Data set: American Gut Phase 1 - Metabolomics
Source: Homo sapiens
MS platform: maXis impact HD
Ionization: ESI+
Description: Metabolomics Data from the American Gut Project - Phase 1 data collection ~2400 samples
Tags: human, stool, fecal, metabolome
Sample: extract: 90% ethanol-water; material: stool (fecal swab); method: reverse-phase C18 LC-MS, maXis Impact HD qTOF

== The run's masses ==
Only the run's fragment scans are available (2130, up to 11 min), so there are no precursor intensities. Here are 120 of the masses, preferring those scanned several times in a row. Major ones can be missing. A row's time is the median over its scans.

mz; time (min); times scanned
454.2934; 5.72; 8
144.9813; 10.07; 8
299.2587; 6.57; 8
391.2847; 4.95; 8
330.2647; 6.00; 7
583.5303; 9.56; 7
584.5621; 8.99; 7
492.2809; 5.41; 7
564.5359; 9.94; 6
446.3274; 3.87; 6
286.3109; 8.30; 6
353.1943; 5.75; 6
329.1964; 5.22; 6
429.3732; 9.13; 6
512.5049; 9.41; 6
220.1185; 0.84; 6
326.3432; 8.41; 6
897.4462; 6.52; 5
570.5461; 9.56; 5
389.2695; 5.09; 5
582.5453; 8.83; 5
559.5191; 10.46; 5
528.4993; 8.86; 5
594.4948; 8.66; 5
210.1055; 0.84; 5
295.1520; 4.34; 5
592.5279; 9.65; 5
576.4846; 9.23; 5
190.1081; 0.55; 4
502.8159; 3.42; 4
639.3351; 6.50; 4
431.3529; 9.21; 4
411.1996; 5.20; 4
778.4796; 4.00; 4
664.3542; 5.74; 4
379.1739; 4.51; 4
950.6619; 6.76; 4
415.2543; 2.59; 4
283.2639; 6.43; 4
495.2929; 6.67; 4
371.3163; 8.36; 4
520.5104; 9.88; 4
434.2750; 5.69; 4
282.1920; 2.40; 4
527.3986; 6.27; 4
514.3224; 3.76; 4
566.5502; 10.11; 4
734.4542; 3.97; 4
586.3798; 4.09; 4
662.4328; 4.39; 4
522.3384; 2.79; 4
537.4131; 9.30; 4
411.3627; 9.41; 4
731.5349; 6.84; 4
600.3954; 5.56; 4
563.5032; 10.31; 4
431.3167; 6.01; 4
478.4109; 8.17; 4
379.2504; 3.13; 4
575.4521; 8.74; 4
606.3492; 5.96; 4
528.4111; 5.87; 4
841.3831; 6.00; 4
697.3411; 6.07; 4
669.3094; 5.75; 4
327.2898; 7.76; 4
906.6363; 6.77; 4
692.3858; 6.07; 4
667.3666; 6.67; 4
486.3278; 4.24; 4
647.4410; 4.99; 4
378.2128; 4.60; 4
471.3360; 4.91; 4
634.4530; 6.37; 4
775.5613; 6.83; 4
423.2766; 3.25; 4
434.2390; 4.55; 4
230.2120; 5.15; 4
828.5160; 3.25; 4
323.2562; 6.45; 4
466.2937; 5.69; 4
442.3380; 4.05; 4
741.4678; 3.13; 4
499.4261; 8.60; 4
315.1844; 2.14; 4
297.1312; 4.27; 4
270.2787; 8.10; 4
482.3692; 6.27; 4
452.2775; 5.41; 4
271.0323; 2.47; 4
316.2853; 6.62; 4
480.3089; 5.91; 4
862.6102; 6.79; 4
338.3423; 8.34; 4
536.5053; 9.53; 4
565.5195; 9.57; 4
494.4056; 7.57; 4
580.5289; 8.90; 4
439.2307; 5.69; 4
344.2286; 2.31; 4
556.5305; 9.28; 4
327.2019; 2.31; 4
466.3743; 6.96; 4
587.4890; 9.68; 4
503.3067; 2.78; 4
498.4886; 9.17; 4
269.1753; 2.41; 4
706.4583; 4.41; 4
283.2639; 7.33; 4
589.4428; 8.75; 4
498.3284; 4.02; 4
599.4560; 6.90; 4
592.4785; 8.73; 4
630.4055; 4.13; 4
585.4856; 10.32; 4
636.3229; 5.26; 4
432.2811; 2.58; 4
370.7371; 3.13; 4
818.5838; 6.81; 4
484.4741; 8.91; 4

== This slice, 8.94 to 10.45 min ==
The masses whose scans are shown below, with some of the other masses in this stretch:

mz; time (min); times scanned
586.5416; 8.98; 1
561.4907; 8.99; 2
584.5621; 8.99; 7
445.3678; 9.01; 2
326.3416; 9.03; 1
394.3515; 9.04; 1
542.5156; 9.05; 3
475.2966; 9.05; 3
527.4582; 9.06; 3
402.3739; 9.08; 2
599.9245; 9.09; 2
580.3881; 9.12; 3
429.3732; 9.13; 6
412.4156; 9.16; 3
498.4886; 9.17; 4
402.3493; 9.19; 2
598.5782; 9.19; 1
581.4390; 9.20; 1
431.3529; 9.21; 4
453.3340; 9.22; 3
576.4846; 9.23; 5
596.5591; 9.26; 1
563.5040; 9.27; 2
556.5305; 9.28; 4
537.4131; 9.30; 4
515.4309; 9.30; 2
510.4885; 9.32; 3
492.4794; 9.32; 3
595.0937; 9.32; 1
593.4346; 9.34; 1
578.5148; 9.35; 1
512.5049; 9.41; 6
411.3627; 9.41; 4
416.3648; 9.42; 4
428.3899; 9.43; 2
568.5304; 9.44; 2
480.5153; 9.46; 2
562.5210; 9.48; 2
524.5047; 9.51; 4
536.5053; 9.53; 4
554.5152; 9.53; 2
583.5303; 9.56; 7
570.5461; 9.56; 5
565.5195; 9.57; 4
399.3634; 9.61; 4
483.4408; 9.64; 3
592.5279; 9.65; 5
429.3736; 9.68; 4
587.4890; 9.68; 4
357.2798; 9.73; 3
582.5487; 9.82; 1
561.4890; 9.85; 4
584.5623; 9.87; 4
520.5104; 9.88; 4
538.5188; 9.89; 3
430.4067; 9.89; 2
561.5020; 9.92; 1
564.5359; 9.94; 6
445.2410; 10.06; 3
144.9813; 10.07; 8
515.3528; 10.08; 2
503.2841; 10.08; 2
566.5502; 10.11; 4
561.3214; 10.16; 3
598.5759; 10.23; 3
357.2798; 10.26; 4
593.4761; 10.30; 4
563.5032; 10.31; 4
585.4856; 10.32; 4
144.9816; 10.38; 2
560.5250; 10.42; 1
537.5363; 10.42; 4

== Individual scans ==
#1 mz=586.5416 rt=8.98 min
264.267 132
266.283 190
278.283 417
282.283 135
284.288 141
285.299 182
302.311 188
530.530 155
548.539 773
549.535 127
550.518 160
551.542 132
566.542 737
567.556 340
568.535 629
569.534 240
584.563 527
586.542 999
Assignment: Best ion formula, uncertain: C35H72NO5+.

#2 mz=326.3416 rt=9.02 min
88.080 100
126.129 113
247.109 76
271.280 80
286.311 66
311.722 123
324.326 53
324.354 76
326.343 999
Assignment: Best ion formula, uncertain: C21H44NO+. A better scan would help confirm this.

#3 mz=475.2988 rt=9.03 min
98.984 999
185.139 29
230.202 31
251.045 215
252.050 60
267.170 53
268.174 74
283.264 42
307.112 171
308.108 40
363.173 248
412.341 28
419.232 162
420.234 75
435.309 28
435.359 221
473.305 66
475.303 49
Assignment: Best ion formula, uncertain: C28H44O4P+. A better scan would help confirm this.
Peaks: m/z 98.984 H4O4P+; m/z 363.173 C20H28O4P+; m/z 475.303 precursor

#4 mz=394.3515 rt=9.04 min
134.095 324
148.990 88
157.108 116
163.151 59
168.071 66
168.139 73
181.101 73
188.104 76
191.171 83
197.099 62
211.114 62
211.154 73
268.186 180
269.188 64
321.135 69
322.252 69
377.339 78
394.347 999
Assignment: By mass alone: 168.139 C10H18NO+, 157.108 C6H13N4O+. No formula scored well. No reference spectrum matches.

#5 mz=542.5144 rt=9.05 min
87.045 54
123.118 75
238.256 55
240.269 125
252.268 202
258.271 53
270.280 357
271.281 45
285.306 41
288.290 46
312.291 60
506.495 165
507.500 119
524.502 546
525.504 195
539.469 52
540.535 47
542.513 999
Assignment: Ion formula C33H68NO4+; adduct and structure open. A better scan would help confirm this.
Peaks: m/z 240.269 C16H34N+; m/z 252.268 C17H34N+; m/z 270.280 C17H36NO+; m/z 288.290 C17H38NO2+; m/z 312.291 C19H38NO2+; m/z 506.495 C33H64NO2+; m/z 542.513 precursor

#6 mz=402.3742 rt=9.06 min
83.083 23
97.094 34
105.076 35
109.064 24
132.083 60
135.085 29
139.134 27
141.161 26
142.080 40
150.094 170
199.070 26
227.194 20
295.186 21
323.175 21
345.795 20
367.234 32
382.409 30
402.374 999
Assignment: Best ion formula, uncertain: C27H48NO+. A better scan would help confirm this.

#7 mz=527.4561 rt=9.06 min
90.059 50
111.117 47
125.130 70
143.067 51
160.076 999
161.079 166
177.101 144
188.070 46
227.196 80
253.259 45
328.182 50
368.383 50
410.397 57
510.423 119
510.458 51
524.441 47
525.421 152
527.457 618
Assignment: Likely N-lignoceroyl-5-hydroxytryptamide, CCCCCCCCCCCCCCCCCCCCCCCC(=O)NCCc1c[nH]c2ccc(O)cc12 or a close isomer (C34H58N2O2, [M+H]+). Likely class: Indoles and derivatives.
Peaks: m/z 111.117 C8H15+; m/z 160.076 C10H10NO+; m/z 188.070 C11H10NO2+; m/z 527.457 precursor
Candidates for C34H58N2O2 [M+H]+, with the chance of each: N-lignoceroyl-5-hydroxytryptamide, CCCCCCCCCCCCCCCCCCCCCCCC(=O)NCCc1c[nH]c2ccc(O)cc12: 0.43; not listed: 0.57

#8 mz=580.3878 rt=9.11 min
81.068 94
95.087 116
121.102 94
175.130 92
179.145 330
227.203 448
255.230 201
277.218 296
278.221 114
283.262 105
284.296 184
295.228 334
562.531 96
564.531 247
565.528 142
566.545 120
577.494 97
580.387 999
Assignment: By mass alone: 121.102 C9H13+. No formula scored well. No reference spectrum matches.

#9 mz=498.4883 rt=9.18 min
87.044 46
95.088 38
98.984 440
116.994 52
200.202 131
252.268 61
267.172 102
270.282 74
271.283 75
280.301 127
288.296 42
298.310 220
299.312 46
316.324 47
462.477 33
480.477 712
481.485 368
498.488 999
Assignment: Probably Cer 31:0;O2, C31H63NO3, as [M+H]+.
Peaks: m/z 87.044 C4H7O2+; m/z 252.268 C17H34N+; m/z 280.301 C19H38N+; m/z 298.310 C19H40NO+; m/z 480.477 C31H62NO2+; m/z 498.488 precursor

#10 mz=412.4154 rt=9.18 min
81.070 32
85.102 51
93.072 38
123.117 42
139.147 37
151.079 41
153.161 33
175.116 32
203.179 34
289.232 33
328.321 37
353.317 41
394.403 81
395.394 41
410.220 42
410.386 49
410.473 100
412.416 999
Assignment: Best ion formula, uncertain: C26H54NO2+.

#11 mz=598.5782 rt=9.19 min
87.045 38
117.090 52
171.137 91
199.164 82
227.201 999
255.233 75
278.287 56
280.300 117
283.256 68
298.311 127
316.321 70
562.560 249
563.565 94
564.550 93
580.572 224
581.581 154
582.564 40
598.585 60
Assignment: Ion formula C37H76NO4+; adduct and structure open.
Peaks: m/z 227.201 C14H27O2+; m/z 255.233 C16H31O2+; m/z 280.300 C19H38N+; m/z 298.311 C19H40NO+; m/z 316.321 C19H42NO2+; m/z 598.585 precursor

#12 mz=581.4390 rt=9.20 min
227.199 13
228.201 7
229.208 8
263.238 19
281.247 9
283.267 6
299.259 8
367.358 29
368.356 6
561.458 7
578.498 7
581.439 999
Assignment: Best ion formula, uncertain: C32H62NaO7+. Another ion of the same compound would help confirm this.
Peaks: m/z 263.238 C18H31O+; m/z 299.259 C18H35O3+; m/z 367.358 C24H47O2+; m/z 581.439 precursor

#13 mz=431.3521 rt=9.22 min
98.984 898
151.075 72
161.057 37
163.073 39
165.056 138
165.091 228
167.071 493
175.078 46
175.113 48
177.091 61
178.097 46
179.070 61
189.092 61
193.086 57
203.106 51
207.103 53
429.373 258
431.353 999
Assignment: Best ion formula, uncertain: C28H47O3+. A better scan would help confirm this.

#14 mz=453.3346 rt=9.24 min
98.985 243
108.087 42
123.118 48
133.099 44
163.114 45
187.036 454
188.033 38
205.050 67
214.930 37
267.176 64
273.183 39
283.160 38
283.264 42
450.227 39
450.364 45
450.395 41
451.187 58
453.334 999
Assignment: Best ion formula, uncertain: C23H50O6P+.

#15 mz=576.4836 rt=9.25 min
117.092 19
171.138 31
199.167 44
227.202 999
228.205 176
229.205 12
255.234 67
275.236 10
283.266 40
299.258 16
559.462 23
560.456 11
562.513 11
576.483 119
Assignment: Best ion formula, uncertain: C32H66NO7+. Another ion of the same compound would help confirm this.
Peaks: m/z 227.202 C14H27O2+; m/z 576.483 precursor

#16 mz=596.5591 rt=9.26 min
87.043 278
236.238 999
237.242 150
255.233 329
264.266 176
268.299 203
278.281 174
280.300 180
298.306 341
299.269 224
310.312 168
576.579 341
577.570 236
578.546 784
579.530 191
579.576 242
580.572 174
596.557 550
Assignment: No formula scored well. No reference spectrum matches.

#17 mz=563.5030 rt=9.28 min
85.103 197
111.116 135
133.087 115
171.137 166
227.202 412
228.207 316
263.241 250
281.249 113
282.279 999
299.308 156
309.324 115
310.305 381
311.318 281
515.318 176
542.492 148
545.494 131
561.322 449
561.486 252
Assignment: Neutral losses: H2O to 545.494. No formula scored well. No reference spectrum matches.

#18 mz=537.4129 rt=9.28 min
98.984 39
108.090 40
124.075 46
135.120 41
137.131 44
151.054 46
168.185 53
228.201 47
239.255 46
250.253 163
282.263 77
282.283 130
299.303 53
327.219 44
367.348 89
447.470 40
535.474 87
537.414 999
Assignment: Ion formula C30H58NaO6+; adduct and structure open. Another ion of the same compound would help confirm this.

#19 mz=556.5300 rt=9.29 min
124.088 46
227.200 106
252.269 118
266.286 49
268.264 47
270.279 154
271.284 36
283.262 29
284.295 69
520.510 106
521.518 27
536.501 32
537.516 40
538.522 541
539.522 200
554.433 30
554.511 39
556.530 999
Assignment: Ion C34H70NO4+, likely [M+H]+ of C34H69NO4; structure open.
Peaks: m/z 227.200 C14H27O2+; m/z 252.269 C17H34N+; m/z 266.286 C18H36N+; m/z 268.264 C17H34NO+; m/z 270.279 C17H36NO+; m/z 283.262 C18H35O2+; m/z 284.295 C18H38NO+; m/z 520.510 C34H66NO2+; m/z 538.522 C34H68NO3+; m/z 556.530 precursor

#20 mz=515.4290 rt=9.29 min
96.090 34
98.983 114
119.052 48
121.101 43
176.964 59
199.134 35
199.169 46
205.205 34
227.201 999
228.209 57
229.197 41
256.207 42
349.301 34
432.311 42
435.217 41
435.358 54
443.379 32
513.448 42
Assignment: Ion C30H59O6+, likely [M+H]+ of C30H58O6; structure open. A better scan would help confirm this.
Peaks: m/z 121.101 C9H13+; m/z 199.169 C12H23O2+; m/z 227.201 C14H27O2+
Candidates for C30H58O6 [M+H]+, with the chance of each: 2-[2-(2-dodecanoyloxyethoxy)ethoxy]ethyl dodecanoate, CCCCCCCCCCCC(=O)OCCOCCOCCOC(=O)CCCCCCCCCCC: 0.36; not listed: 0.64

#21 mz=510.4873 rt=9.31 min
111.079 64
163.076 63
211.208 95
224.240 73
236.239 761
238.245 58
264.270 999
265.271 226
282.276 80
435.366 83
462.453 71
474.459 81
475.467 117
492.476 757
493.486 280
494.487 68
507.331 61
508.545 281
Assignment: Ion C32H64NO3+, likely [M+H]+ of C32H63NO3; structure open. A better scan would help confirm this.
Peaks: m/z 264.270 C18H34N+; m/z 492.476 C32H62NO2+

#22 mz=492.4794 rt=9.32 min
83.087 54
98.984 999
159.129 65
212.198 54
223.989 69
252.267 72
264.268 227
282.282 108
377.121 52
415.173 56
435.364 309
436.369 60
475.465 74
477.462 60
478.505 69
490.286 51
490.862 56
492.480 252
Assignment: Comes out with scan 21, and together they fit one molecule, C32H63NO3, as [M+H]+ there and [M+H-H2O]+ here. That would make the ion C32H62NO2+.

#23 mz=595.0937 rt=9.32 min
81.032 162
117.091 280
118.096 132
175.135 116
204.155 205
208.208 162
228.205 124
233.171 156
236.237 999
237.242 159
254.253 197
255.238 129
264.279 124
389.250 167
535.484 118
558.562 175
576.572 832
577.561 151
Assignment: By mass alone: 117.091 C6H13O2+. No formula scored well. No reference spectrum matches.

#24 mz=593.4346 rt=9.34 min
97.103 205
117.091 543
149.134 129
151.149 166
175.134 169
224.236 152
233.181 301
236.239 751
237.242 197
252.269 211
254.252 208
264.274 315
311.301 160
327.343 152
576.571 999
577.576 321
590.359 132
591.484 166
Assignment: Best ion formula, uncertain: C30H61N2O9+. A better scan would help confirm this. Some main peaks are unassigned, so the spectrum may be mixed.

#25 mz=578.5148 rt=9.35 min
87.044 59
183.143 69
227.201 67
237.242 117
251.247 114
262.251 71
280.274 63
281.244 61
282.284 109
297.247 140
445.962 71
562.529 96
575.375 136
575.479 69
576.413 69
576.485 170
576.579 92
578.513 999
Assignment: Best ion formula, uncertain: C36H68NO4+. A better scan would help confirm this.

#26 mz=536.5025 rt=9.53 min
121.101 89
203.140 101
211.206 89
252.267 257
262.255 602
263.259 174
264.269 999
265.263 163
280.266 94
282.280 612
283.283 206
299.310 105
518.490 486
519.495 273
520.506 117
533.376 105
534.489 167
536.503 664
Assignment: Fragments are those of a ceramide. Mass fits Cer 34:2;O2, C34H65NO3, as [M+H]+. Sum composition; the individual chains are not resolved.
Peaks: m/z 121.101 C9H13+; m/z 211.206 C14H27O+; m/z 264.269 C18H34N+; m/z 282.280 C18H36NO+; m/z 536.503 precursor

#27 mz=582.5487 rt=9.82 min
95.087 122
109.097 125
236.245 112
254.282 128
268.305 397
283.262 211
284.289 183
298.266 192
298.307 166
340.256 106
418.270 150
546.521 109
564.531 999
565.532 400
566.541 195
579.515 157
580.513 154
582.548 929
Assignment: Ion formula C36H72NO4+; adduct and structure open. A better scan would help confirm this.

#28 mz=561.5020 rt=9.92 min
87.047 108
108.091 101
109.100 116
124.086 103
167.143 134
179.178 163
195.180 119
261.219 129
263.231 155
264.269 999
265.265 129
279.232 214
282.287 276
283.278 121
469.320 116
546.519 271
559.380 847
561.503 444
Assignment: By mass alone: 167.143 C11H19O+. No formula scored well. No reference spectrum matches.

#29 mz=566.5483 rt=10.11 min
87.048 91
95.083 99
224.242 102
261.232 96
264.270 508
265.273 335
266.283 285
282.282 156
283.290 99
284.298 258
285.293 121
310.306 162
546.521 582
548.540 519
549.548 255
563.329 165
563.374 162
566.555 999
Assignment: Lipid: Cer 18:1;O2/18:0 (C36H71NO3, [M+H]+).
Peaks: m/z 264.270 C18H34N+; m/z 548.540 C36H70NO2+; m/z 566.555 precursor

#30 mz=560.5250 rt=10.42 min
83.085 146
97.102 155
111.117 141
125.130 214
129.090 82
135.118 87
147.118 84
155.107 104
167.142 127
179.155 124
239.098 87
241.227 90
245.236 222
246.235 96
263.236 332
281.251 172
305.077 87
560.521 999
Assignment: By mass alone: 155.107 C9H15O2+, 111.117 C8H15+, 97.102 C7H13+, 83.085 C6H11+. No formula scored well. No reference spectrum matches.

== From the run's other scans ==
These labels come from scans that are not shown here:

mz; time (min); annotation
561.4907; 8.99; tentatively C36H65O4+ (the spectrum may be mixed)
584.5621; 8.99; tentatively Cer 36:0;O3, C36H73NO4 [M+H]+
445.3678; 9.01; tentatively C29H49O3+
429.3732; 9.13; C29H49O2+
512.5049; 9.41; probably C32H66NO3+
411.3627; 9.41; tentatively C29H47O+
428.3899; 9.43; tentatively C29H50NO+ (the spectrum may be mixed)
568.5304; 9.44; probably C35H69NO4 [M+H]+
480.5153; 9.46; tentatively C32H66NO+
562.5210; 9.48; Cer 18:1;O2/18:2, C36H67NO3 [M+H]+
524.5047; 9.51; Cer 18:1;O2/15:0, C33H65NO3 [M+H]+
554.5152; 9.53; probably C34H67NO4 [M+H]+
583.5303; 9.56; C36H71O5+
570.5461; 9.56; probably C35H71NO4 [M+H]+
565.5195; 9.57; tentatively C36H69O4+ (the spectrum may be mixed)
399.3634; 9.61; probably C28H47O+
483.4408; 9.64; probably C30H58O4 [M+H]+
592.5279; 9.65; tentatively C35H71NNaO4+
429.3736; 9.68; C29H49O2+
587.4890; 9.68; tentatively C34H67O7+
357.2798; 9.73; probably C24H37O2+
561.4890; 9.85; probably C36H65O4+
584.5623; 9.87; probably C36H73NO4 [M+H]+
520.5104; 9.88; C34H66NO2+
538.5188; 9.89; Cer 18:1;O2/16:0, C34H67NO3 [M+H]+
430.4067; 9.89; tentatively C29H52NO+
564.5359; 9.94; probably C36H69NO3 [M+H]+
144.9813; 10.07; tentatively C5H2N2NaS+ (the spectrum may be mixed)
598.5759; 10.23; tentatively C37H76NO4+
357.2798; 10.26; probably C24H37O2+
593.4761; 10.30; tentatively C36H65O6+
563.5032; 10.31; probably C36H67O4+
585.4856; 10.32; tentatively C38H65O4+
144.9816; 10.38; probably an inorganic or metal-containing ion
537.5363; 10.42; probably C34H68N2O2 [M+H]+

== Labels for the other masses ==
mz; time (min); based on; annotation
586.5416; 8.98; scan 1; tentatively C35H72NO5+
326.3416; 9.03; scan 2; tentatively C21H44NO+
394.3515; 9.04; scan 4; unassigned
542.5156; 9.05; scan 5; probably C33H68NO4+
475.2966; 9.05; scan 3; tentatively C28H44O4P+
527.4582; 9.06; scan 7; likely N-lignoceroyl-5-hydroxytryptamide or an isomer, C34H58N2O2 [M+H]+
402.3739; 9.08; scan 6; tentatively C27H48NO+
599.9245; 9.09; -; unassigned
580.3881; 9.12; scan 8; unassigned
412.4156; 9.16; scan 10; tentatively C26H54NO2+
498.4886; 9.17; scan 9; likely Cer 31:0;O2, C31H63NO3 [M+H]+
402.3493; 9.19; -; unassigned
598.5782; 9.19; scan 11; C37H76NO4+
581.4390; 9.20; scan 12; tentatively C32H62NaO7+
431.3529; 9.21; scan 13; tentatively C28H47O3+
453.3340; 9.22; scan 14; tentatively C23H50O6P+
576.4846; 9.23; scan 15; tentatively C32H66NO7+
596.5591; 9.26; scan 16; unassigned
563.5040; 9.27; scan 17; unassigned
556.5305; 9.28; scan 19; probably C34H69NO4 [M+H]+
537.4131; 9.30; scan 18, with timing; probably [M+Na]+ of the molecule that gives 515.4309 (C30H58O6)
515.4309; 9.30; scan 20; probably C30H58O6 [M+H]+
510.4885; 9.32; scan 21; probably C32H63NO3 [M+H]+
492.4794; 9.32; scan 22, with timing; probably [M+H-H2O]+ of the molecule that gives 510.4885 (C32H63NO3)
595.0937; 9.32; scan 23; unassigned
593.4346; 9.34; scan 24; tentatively C30H61N2O9+ (the spectrum may be mixed)
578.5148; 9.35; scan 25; tentatively C36H68NO4+
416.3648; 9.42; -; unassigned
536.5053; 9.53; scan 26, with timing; Cer 34:2;O2, C34H65NO3 [M+H]+, though it may just be [M+H-H2O]+ of the molecule that gives 554.5152 (C34H67NO4)
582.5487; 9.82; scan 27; probably C36H72NO4+
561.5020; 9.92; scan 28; unassigned
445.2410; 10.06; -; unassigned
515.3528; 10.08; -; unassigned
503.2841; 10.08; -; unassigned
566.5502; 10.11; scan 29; Cer 18:1;O2/18:0, C36H71NO3 [M+H]+
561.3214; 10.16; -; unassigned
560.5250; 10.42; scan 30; unassigned

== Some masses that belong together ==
- At 9.30 min, 2 masses probably come from one molecule, C30H58O6: 515.4309 [M+H]+ and 537.4131 [M+Na]+.
- At 9.32 min, 2 masses probably come from one molecule, C32H63NO3: 510.4885 [M+H]+ and 492.4794 [M+H-H2O]+.